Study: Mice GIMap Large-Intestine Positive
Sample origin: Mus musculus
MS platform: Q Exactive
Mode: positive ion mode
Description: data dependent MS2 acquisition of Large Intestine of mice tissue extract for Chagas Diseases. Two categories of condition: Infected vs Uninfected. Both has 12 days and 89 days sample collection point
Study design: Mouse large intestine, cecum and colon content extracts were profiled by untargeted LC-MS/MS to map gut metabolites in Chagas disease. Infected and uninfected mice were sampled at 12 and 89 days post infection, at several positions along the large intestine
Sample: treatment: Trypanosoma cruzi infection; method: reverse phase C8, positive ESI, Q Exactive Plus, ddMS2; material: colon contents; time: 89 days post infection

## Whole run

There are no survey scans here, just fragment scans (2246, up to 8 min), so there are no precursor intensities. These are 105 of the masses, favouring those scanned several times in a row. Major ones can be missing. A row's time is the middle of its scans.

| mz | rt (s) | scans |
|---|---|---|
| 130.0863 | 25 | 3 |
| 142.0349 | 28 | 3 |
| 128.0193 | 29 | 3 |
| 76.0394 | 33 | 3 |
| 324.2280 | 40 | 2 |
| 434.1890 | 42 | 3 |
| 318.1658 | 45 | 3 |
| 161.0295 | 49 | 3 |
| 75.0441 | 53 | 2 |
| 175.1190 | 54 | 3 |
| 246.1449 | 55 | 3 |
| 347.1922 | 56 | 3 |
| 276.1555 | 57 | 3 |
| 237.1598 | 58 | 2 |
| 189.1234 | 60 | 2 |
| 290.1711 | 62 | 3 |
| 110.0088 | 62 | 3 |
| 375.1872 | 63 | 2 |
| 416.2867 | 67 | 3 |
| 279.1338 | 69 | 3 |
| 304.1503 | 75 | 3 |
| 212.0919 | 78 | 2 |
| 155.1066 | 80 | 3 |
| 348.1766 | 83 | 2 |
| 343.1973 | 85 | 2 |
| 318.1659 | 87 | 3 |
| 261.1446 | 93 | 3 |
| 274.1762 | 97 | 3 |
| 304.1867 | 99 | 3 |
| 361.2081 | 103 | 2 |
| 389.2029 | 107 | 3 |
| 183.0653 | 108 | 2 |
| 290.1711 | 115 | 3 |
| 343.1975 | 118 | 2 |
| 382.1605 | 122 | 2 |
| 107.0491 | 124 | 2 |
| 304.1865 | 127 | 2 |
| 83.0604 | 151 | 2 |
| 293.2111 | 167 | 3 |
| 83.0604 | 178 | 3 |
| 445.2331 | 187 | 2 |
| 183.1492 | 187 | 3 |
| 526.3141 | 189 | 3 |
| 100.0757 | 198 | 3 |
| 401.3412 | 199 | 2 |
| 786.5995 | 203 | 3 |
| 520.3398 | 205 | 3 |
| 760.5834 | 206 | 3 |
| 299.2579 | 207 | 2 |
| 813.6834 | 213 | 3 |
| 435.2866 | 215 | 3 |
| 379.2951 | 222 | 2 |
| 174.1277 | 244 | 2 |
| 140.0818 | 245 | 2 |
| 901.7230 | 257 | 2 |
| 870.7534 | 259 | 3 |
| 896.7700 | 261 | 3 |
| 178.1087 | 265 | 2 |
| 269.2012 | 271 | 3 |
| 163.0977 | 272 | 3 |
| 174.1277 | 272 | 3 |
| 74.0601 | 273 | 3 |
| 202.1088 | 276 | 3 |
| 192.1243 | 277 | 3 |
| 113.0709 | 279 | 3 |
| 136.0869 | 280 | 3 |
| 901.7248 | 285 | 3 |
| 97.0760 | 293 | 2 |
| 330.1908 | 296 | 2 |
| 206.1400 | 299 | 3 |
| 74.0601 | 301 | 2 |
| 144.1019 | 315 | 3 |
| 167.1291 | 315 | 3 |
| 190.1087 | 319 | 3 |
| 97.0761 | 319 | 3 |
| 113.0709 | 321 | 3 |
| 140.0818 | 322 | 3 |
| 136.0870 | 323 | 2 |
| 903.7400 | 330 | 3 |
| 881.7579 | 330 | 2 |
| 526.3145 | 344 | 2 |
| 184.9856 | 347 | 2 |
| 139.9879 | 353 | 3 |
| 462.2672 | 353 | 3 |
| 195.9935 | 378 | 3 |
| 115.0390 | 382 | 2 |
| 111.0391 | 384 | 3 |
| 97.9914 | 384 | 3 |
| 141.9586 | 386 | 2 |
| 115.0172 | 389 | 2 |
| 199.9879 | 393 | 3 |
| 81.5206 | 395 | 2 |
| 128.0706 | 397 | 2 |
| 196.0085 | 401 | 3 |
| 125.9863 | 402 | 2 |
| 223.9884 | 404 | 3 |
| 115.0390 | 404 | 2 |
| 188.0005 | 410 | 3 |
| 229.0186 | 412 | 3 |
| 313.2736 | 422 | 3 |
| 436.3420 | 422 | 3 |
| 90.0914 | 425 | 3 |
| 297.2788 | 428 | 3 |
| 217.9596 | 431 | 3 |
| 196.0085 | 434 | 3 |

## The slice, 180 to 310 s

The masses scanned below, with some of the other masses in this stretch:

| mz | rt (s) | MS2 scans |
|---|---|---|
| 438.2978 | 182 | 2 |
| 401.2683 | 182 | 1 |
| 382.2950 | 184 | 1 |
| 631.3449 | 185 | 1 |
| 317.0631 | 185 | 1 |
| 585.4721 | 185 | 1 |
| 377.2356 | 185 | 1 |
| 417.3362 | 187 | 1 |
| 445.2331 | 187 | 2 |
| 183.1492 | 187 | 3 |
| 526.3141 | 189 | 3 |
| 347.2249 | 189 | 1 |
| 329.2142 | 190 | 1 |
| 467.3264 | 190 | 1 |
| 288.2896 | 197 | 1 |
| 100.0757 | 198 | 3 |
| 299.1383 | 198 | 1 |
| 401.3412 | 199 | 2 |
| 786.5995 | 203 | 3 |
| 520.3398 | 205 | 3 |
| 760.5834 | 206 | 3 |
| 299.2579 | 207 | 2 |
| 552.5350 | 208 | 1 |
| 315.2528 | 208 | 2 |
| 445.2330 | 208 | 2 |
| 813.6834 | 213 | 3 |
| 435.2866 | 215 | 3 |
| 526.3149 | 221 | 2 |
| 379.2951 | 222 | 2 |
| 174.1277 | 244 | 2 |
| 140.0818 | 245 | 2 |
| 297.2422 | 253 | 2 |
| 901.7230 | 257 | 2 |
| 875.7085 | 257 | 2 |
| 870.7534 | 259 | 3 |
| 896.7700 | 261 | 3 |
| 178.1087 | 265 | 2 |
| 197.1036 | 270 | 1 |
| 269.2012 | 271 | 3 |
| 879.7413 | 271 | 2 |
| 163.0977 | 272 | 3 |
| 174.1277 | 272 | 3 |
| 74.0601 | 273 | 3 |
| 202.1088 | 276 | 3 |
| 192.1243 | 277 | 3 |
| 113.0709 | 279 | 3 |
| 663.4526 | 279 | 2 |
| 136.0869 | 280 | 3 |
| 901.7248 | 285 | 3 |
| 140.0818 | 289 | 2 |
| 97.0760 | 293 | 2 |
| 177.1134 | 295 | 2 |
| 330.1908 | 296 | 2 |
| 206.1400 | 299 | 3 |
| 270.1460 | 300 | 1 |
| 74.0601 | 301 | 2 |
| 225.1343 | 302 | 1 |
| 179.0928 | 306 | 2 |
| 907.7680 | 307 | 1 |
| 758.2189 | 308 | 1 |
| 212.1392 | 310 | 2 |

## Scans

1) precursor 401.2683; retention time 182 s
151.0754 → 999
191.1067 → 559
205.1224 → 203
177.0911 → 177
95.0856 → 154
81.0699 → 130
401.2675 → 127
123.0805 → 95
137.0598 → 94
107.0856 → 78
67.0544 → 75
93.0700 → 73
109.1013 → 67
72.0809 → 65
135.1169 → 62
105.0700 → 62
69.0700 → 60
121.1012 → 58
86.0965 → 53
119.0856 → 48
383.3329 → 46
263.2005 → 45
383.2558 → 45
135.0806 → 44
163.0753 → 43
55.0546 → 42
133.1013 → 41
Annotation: The ion is C25H37O4+. (p = 1.00).
Peak assignments:
55.0546: C4H7+
67.0544: C5H7+
69.0700: C5H9+
81.0699: C6H9+
93.0700: C7H9+
95.0856: C7H11+
105.0700: C8H9+
107.0856: C8H11+
109.1013: C8H13+
119.0856: C9H11+
121.1012: C9H13+
123.0805: C8H11O+
133.1013: C10H13+
135.0806: C9H11O+
135.1169: C10H15+
137.0598: C8H9O2+
151.0754: C9H11O2+
163.0753: C10H11O2+
177.0911: C11H13O2+
191.1067: C12H15O2+
205.1224: C13H17O2+
263.2005: C17H27O2+
401.2675: C25H37O4+ precursor

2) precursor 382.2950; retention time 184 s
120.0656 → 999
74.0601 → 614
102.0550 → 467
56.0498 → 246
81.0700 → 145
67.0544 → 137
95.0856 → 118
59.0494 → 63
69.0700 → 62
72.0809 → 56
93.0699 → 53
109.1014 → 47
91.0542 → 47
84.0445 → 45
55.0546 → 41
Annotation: The ion is C22H40NO4+. (p = 1.00).
Peak assignments:
55.0546: C4H7+
56.0498: C3H6N+
59.0494: C3H7O+
67.0544: C5H7+
69.0700: C5H9+
72.0809: C4H10N+
74.0601: C3H8NO+
81.0700: C6H9+
84.0445: C4H6NO+
91.0542: C7H7+
93.0699: C7H9+
95.0856: C7H11+
102.0550: C4H8NO2+
109.1014: C8H13+
120.0656: C4H10NO3+

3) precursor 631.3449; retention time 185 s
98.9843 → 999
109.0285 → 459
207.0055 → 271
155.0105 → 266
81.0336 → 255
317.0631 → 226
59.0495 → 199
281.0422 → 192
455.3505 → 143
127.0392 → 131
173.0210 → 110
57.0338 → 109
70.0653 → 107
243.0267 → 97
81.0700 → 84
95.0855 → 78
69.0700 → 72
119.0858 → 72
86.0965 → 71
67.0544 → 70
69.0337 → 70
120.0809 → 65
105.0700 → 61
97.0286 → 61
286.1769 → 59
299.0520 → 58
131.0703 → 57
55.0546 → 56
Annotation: Small ions: 131.0703 C6H11O3+, 127.0392 C6H7O3+, 120.0809 C8H10N+, 119.0858 C9H11+, 109.0285 C6H5O2+, 105.0700 C8H9+, 97.0286 C5H5O2+, 95.0855 C7H11+, 86.0965 C5H12N+, 81.0700 C6H9+, 81.0336 C5H5O+, 70.0653 C4H8N+, 69.0700 C5H9+, 69.0337 C4H5O+, 67.0544 C5H7+, 59.0495 C3H7O+, 57.0338 C3H5O+, 55.0546 C4H7+. No formula scored well. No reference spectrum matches.

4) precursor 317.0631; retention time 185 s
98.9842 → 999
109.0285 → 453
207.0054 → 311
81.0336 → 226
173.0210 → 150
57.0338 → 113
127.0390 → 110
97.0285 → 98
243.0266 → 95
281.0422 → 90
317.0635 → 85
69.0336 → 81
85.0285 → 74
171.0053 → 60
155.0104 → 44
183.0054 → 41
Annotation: The ion is C9H18O10P+. (p = 1.00).
Peak assignments:
57.0338: C3H5O+
69.0336: C4H5O+
81.0336: C5H5O+
85.0285: C4H5O2+
97.0285: C5H5O2+
98.9842: H4O4P+
109.0285: C6H5O2+
127.0390: C6H7O3+
155.0104: C3H8O5P+
171.0053: C3H8O6P+
173.0210: C3H10O6P+
183.0054: C4H8O6P+
207.0054: C6H8O6P+
243.0266: C6H12O8P+
281.0422: C9H14O8P+
317.0635: C9H18O10P+ precursor

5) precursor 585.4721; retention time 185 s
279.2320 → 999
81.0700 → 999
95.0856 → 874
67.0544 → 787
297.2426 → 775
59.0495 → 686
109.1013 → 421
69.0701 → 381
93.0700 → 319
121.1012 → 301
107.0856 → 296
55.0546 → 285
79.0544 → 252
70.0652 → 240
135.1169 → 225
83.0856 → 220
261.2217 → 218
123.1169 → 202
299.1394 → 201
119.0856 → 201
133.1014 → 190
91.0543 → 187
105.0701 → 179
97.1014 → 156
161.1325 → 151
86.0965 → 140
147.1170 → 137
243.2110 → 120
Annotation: C34H65O7+ fits the precursor's mass; [M+H]+ of C34H64O7. Structure not assigned.
Peak assignments:
55.0546: C4H7+
59.0495: C3H7O+
67.0544: C5H7+
69.0701: C5H9+
79.0544: C6H7+
81.0700: C6H9+
83.0856: C6H11+
91.0543: C7H7+
93.0700: C7H9+
95.0856: C7H11+
97.1014: C7H13+
105.0701: C8H9+
107.0856: C8H11+
109.1013: C8H13+
119.0856: C9H11+
121.1012: C9H13+
123.1169: C9H15+
133.1014: C10H13+
135.1169: C10H15+
147.1170: C11H15+
161.1325: C12H17+
243.2110: C18H27+
261.2217: C18H29O+
279.2320: C18H31O2+
297.2426: C18H33O3+

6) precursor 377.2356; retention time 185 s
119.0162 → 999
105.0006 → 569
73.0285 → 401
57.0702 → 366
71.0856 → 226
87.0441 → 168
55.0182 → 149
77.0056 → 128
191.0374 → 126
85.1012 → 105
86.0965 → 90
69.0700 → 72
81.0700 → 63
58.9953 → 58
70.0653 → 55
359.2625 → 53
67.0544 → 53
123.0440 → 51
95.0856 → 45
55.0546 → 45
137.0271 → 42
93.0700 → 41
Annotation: Ion C19H37O5S+, likely [M+H]+ of C19H36O5S; structure open. (p = 0.87).
Peak assignments:
55.0182: C3H3O+
55.0546: C4H7+
57.0702: C4H9+
58.9953: C2H3S+
67.0544: C5H7+
69.0700: C5H9+
71.0856: C5H11+
73.0285: C3H5O2+
77.0056: C2H5OS+
81.0700: C6H9+
85.1012: C6H13+
87.0441: C4H7O2+
93.0700: C7H9+
95.0856: C7H11+
105.0006: C3H5O2S+
119.0162: C4H7O2S+
123.0440: C7H7O2+
137.0271: C4H9O3S+
191.0374: C7H11O4S+

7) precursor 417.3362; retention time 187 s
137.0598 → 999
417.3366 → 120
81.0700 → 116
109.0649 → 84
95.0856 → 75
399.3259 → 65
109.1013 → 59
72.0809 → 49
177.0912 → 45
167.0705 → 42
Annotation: The ion is C27H45O3+. (p = 0.99).
Peak assignments:
81.0700: C6H9+
95.0856: C7H11+
109.0649: C7H9O+
109.1013: C8H13+
137.0598: C8H9O2+
167.0705: C9H11O3+
177.0912: C11H13O2+
399.3259: C27H43O2+
417.3366: C27H45O3+ precursor

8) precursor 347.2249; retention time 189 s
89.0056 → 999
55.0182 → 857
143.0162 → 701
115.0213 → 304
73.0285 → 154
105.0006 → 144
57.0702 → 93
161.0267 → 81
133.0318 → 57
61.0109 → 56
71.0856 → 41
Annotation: Tentatively 3-(3-dodecoxy-3-oxopropyl)sulfanylpropanoic acid, CCCCCCCCCCCCOC(=O)CCSCCC(=O)O or a related isomer (C18H34O4S, [M+H]+). (p = 0.66).
Peak assignments:
55.0182: C3H3O+
57.0702: C4H9+
61.0109: C2H5S+
71.0856: C5H11+
73.0285: C3H5O2+
89.0056: C3H5OS+
105.0006: C3H5O2S+
115.0213: C5H7OS+
133.0318: C5H9O2S+
143.0162: C6H7O2S+
161.0267: C6H9O3S+

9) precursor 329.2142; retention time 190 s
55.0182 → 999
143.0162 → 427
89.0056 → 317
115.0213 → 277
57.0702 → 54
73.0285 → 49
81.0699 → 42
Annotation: Elutes with scan 8, and together they fit one molecule, C18H34O4S, as [M+H]+ there and [M+H-H2O]+ here. That would make the ion C18H33O3S+.
Peak assignments:
55.0182: C3H3O+
57.0702: C4H9+
73.0285: C3H5O2+
81.0699: C6H9+
89.0056: C3H5OS+
115.0213: C5H7OS+
143.0162: C6H7O2S+

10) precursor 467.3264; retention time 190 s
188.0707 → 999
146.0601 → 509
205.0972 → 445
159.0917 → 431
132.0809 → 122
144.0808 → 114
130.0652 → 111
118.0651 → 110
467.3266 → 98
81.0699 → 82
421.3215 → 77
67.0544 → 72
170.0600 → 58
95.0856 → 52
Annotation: Ion C29H43N2O3+, likely [M+H]+ of C29H42N2O3; structure open. (p = 0.97).
Peak assignments:
67.0544: C5H7+
81.0699: C6H9+
95.0856: C7H11+
118.0651: C8H8N+
130.0652: C9H8N+
132.0809: C9H10N+
144.0808: C10H10N+
146.0601: C9H8NO+
159.0917: C10H11N2+
170.0600: C11H8NO+
188.0707: C11H10NO2+
205.0972: C11H13N2O2+
421.3215: C28H41N2O+
467.3266: C29H43N2O3+ precursor

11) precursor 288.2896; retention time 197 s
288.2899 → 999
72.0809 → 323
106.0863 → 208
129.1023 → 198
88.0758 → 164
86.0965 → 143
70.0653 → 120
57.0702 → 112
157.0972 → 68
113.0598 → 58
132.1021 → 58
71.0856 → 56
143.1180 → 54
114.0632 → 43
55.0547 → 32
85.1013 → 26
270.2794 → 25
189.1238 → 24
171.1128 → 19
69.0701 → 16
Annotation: The ion is C17H38NO2+. (p = 1.00).
Peak assignments:
55.0547: C4H7+
57.0702: C4H9+
69.0701: C5H9+
71.0856: C5H11+
85.1013: C6H13+
270.2794: C17H36NO+
288.2899: C17H38NO2+ precursor

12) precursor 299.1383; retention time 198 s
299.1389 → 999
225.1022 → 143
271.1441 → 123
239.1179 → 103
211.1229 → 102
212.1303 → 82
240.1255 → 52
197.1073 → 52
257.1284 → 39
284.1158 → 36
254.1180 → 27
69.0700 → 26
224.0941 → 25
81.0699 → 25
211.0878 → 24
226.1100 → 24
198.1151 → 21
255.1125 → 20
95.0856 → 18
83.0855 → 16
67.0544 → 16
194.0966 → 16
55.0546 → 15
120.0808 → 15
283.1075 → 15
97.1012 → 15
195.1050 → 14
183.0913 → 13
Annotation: The ion is C17H19N2O3+. (p = 0.99).
Peak assignments:
55.0546: C4H7+
67.0544: C5H7+
69.0700: C5H9+
81.0699: C6H9+
83.0855: C6H11+
95.0856: C7H11+
97.1012: C7H13+
120.0808: C8H10N+
183.0913: C12H11N2+
194.0966: C14H12N+
197.1073: C13H13N2+
198.1151: C13H14N2+•
211.1229: C14H15N2+
212.1303: C14H16N2+•
224.0941: C14H12N2O+•
225.1022: C14H13N2O+
226.1100: C14H14N2O+•
239.1179: C15H15N2O+
240.1255: C15H16N2O+•
254.1180: C16H16NO2+
255.1125: C15H15N2O2+
257.1284: C15H17N2O2+
271.1441: C16H19N2O2+
283.1075: C16H15N2O3+
284.1158: C16H16N2O3+•
299.1389: C17H19N2O3+ precursor

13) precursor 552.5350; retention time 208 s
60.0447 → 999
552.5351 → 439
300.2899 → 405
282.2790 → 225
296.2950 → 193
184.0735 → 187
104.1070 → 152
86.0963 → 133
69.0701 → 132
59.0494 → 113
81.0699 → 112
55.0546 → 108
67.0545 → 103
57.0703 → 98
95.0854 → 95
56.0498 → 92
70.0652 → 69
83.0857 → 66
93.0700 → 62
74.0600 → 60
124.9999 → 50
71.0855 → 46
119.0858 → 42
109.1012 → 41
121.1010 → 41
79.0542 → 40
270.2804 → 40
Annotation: Ion C35H70NO3+, likely [M+H-H2O]+ of C35H71NO4; structure open. (p = 0.87).
Peak assignments:
55.0546: C4H7+
56.0498: C3H6N+
57.0703: C4H9+
59.0494: C3H7O+
60.0447: C2H6NO+
67.0545: C5H7+
69.0701: C5H9+
70.0652: C4H8N+
71.0855: C5H11+
74.0600: C3H8NO+
79.0542: C6H7+
81.0699: C6H9+
83.0857: C6H11+
86.0963: C5H12N+
93.0700: C7H9+
95.0854: C7H11+
104.1070: C5H14NO+
109.1012: C8H13+
119.0858: C9H11+
121.1010: C9H13+
282.2790: C18H36NO+
296.2950: C19H38NO+
300.2899: C18H38NO2+
552.5351: C35H70NO3+ precursor

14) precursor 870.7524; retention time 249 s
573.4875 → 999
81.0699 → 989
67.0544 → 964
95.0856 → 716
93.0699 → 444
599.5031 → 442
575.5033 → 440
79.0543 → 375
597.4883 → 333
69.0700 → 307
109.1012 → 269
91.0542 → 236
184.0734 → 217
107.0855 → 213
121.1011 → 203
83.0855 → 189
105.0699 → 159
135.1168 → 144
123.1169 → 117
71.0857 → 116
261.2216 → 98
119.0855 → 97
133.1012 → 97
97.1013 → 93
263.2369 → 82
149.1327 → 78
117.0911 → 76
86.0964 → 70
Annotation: Level 3: TG 52:5 | C55H96O6 | [M+NH4]+.
Peak assignments:
67.0544: C5H7+
69.0700: C5H9+
71.0857: C5H11+
79.0543: C6H7+
81.0699: C6H9+
83.0855: C6H11+
91.0542: C7H7+
93.0699: C7H9+
95.0856: C7H11+
97.1013: C7H13+
105.0699: C8H9+
107.0855: C8H11+
109.1012: C8H13+
117.0911: C6H13O2+
119.0855: C9H11+
121.1011: C9H13+
123.1169: C9H15+
133.1012: C10H13+
135.1168: C10H15+
149.1327: C11H17+
261.2216: C18H29O+
263.2369: C18H31O+
573.4875: C37H65O4+
575.5033: C37H67O4+
597.4883: C39H65O4+
599.5031: C39H67O4+

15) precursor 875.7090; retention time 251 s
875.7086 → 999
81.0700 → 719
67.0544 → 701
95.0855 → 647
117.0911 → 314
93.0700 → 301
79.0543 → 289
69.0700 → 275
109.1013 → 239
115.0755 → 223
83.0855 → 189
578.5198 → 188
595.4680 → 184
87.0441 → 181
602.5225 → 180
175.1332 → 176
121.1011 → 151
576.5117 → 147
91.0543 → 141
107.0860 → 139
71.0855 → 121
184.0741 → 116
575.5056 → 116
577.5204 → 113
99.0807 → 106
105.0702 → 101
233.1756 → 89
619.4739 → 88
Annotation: Appears at about the same time as scan 14, and the two masses fit one molecule, C55H96O6, as [M+NH4]+ there and [M+Na]+ here. That would make the ion C55H96NaO6+.
Peak assignments:
67.0544: C5H7+
69.0700: C5H9+
71.0855: C5H11+
79.0543: C6H7+
81.0700: C6H9+
83.0855: C6H11+
87.0441: C4H7O2+
91.0543: C7H7+
93.0700: C7H9+
95.0855: C7H11+
99.0807: C6H11O+
105.0702: C8H9+
107.0860: C8H11+
109.1013: C8H13+
115.0755: C6H11O2+
117.0911: C6H13O2+
121.1011: C9H13+
175.1332: C9H19O3+
233.1756: C12H25O4+
575.5056: C37H67O4+
576.5117: C37H68O4+•
577.5204: C37H69O4+
595.4680: C37H64NaO4+
875.7086: C55H96NaO6+ precursor

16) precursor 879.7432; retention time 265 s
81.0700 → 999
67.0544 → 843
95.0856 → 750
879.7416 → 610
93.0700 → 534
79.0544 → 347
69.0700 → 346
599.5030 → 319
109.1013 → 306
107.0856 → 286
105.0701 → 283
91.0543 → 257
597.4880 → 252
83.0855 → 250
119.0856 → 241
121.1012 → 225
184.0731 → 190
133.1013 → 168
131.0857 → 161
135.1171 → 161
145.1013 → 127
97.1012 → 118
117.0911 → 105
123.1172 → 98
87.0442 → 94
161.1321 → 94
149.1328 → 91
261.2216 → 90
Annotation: Ion C55H100NaO6+, likely [M+Na]+ of C55H100O6; structure open. (p = 0.89).
Peak assignments:
67.0544: C5H7+
69.0700: C5H9+
79.0544: C6H7+
81.0700: C6H9+
83.0855: C6H11+
87.0442: C4H7O2+
91.0543: C7H7+
93.0700: C7H9+
95.0856: C7H11+
97.1012: C7H13+
105.0701: C8H9+
107.0856: C8H11+
109.1013: C8H13+
117.0911: C6H13O2+
119.0856: C9H11+
121.1012: C9H13+
123.1172: C9H15+
131.0857: C10H11+
133.1013: C10H13+
135.1171: C10H15+
145.1013: C11H13+
149.1328: C11H17+
161.1321: C12H17+
261.2216: C18H29O+
597.4880: C39H65O4+
879.7416: C55H100NaO6+ precursor

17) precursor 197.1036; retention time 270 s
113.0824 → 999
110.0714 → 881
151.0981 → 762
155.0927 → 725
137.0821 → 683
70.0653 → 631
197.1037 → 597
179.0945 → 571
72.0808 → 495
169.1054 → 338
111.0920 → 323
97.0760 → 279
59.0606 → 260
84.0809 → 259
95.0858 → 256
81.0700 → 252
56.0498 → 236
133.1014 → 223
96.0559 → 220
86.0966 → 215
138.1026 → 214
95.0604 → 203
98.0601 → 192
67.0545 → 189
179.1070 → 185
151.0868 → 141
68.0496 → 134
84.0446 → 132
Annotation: Tentative composition C8H13N4O2+. (p = 0.77).
Peak assignments:
56.0498: C3H6N+
59.0606: C2H7N2+
67.0545: C5H7+
68.0496: C4H6N+
70.0653: C4H8N+
72.0808: C4H10N+
81.0700: C6H9+
84.0446: C4H6NO+
84.0809: C5H10N+
86.0966: C5H12N+
95.0604: C5H7N2+
96.0559: C4H6N3+
97.0760: C5H9N2+
98.0601: C5H8NO+
110.0714: C5H8N3+
111.0920: C6H11N2+
113.0824: C4H9N4+
137.0821: C6H9N4+
138.1026: C7H12N3+
151.0981: C7H11N4+
155.0927: C6H11N4O+
197.1037: C8H13N4O2+ precursor

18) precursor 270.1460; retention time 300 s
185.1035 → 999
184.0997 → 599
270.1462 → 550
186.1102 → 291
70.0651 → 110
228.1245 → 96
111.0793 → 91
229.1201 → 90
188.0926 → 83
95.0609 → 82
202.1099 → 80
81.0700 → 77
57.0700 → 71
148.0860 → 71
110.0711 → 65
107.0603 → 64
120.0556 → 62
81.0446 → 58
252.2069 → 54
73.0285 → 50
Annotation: Tentative composition C13H16N7+. This ion alone may not settle the call.

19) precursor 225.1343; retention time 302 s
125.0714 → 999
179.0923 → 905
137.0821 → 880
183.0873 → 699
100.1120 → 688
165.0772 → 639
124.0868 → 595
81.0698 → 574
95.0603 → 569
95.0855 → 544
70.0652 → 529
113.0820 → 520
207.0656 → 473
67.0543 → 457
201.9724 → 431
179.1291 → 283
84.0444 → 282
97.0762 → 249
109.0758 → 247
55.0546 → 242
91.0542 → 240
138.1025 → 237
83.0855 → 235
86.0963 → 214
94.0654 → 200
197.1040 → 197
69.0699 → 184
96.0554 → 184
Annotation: Tentative composition C10H17N4O2+. This ion alone may not settle the call. (p = 0.85).
Peak assignments:
55.0546: C4H7+
67.0543: C5H7+
69.0699: C5H9+
70.0652: C4H8N+
81.0698: C6H9+
83.0855: C6H11+
84.0444: C4H6NO+
86.0963: C5H12N+
91.0542: C7H7+
94.0654: C6H8N+
95.0603: C5H7N2+
95.0855: C7H11+
96.0554: C4H6N3+
97.0762: C5H9N2+
100.1120: C6H14N+
109.0758: C6H9N2+
113.0820: C4H9N4+
124.0868: C6H10N3+
125.0714: C6H9N2O+
137.0821: C6H9N4+
138.1025: C7H12N3+
165.0772: C7H9N4O+
179.0923: C8H11N4O+
179.1291: C9H15N4+
183.0873: C7H11N4O2+
197.1040: C8H13N4O2+

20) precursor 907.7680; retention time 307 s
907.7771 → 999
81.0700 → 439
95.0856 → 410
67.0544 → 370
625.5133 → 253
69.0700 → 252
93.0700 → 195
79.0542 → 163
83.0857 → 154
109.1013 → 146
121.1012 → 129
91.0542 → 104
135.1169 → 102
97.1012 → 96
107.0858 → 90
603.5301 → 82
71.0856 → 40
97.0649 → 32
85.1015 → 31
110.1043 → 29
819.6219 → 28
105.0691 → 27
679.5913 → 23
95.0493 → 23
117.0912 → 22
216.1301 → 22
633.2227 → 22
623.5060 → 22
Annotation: Ion C57H104NaO6+, likely [M+Na]+ of C57H104O6; structure open. (p = 0.93).
Peak assignments:
67.0544: C5H7+
69.0700: C5H9+
71.0856: C5H11+
79.0542: C6H7+
81.0700: C6H9+
83.0857: C6H11+
85.1015: C6H13+
91.0542: C7H7+
93.0700: C7H9+
95.0493: C6H7O+
95.0856: C7H11+
97.0649: C6H9O+
97.1012: C7H13+
105.0691: C8H9+
107.0858: C8H11+
109.1013: C8H13+
117.0912: C6H13O2+
121.1012: C9H13+
135.1169: C10H15+
907.7771: C57H104NaO6+ precursor

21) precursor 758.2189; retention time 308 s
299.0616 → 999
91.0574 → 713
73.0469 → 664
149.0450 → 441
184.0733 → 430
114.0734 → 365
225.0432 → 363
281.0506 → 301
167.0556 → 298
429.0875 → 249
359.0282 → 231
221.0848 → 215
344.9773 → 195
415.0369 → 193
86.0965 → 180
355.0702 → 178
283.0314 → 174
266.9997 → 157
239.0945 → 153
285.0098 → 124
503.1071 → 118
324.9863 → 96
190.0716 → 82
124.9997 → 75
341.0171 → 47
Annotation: Small ions: 149.0450 C5H9O5+, 86.0965 C5H12N+. No formula scored well. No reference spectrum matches.

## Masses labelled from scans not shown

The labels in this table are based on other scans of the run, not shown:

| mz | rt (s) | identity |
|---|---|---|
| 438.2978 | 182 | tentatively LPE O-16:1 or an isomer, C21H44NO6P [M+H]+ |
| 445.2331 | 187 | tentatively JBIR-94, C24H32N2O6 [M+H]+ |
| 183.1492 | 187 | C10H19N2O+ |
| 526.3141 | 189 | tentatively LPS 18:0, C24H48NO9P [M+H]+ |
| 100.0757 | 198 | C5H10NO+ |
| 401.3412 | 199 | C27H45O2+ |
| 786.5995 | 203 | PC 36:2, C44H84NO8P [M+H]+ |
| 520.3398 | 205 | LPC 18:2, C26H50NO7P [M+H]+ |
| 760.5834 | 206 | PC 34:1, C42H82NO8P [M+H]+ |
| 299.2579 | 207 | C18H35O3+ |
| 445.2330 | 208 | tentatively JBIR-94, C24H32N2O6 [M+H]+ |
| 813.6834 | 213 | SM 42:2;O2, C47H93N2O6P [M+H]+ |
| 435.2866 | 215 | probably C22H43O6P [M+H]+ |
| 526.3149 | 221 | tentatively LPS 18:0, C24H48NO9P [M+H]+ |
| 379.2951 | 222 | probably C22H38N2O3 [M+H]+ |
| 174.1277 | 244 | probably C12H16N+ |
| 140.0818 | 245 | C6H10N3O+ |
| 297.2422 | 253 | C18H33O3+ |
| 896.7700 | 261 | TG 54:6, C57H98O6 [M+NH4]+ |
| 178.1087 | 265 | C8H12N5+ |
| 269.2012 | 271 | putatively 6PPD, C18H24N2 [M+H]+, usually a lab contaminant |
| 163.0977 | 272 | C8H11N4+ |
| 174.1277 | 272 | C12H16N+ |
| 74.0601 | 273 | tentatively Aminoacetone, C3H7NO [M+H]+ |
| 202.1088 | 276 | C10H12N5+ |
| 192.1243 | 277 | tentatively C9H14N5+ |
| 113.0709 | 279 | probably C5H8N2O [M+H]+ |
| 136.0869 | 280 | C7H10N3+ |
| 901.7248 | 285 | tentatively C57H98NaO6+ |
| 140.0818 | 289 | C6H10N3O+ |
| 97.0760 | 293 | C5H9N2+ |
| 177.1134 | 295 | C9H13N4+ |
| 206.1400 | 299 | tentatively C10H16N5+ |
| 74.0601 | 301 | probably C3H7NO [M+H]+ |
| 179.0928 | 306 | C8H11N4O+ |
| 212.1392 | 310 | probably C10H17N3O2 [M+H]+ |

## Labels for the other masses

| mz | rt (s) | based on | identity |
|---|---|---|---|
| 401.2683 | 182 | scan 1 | C25H37O4+ |
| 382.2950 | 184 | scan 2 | C22H40NO4+ |
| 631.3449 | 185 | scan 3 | no label |
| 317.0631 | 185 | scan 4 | C9H18O10P+ |
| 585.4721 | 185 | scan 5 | probably C34H64O7 [M+H]+ |
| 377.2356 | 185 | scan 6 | probably C19H36O5S [M+H]+ |
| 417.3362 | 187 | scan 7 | C27H45O3+ |
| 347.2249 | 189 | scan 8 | tentatively 3-(3-dodecoxy-3-oxopropyl)sulfanylpropanoic acid or an isomer, C18H34O4S [M+H]+, usually a lab contaminant |
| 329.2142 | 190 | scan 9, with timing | probably [M+H-H2O]+ of the molecule that gives 347.2249 (C18H34O4S), usually a lab contaminant |
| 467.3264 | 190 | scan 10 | probably C29H42N2O3 [M+H]+ |
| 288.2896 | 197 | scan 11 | C17H38NO2+ |
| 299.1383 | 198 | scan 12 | C17H19N2O3+ |
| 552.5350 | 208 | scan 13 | probably C35H71NO4 [M+H-H2O]+ |
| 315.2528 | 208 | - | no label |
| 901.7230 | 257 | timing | probably [M+Na]+ of the molecule that gives 896.7700 (TG 54:6) |
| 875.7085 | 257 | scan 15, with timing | probably [M+Na]+ of the molecule that gives 870.7534 (TG 52:5) |
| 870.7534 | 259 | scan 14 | TG 52:5, C55H96O6 [M+NH4]+ |
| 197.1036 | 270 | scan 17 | tentatively C8H13N4O2+ |
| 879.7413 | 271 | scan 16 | probably C55H100O6 [M+Na]+ |
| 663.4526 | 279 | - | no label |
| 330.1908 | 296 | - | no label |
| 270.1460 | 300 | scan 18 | tentatively C13H16N7+ |
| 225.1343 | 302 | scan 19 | tentatively C10H17N4O2+ |
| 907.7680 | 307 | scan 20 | probably C57H104O6 [M+Na]+ |
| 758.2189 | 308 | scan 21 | no label |

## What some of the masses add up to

- At 189 s, 2 masses probably come from one molecule, tentatively 3-(3-dodecoxy-3-oxopropyl)sulfanylpropanoic acid or an isomer (C18H34O4S), usually a lab contaminant: 347.2249 [M+H]+ and 329.2142 [M+H-H2O]+.
- At 259 s, 2 masses probably come from one molecule, TG 52:5 (C55H96O6): 870.7534 [M+NH4]+ and 875.7085 [M+Na]+.
- At 261 s, 2 masses probably come from one molecule, TG 54:6 (C57H98O6): 896.7700 [M+NH4]+ and 901.7230 [M+Na]+.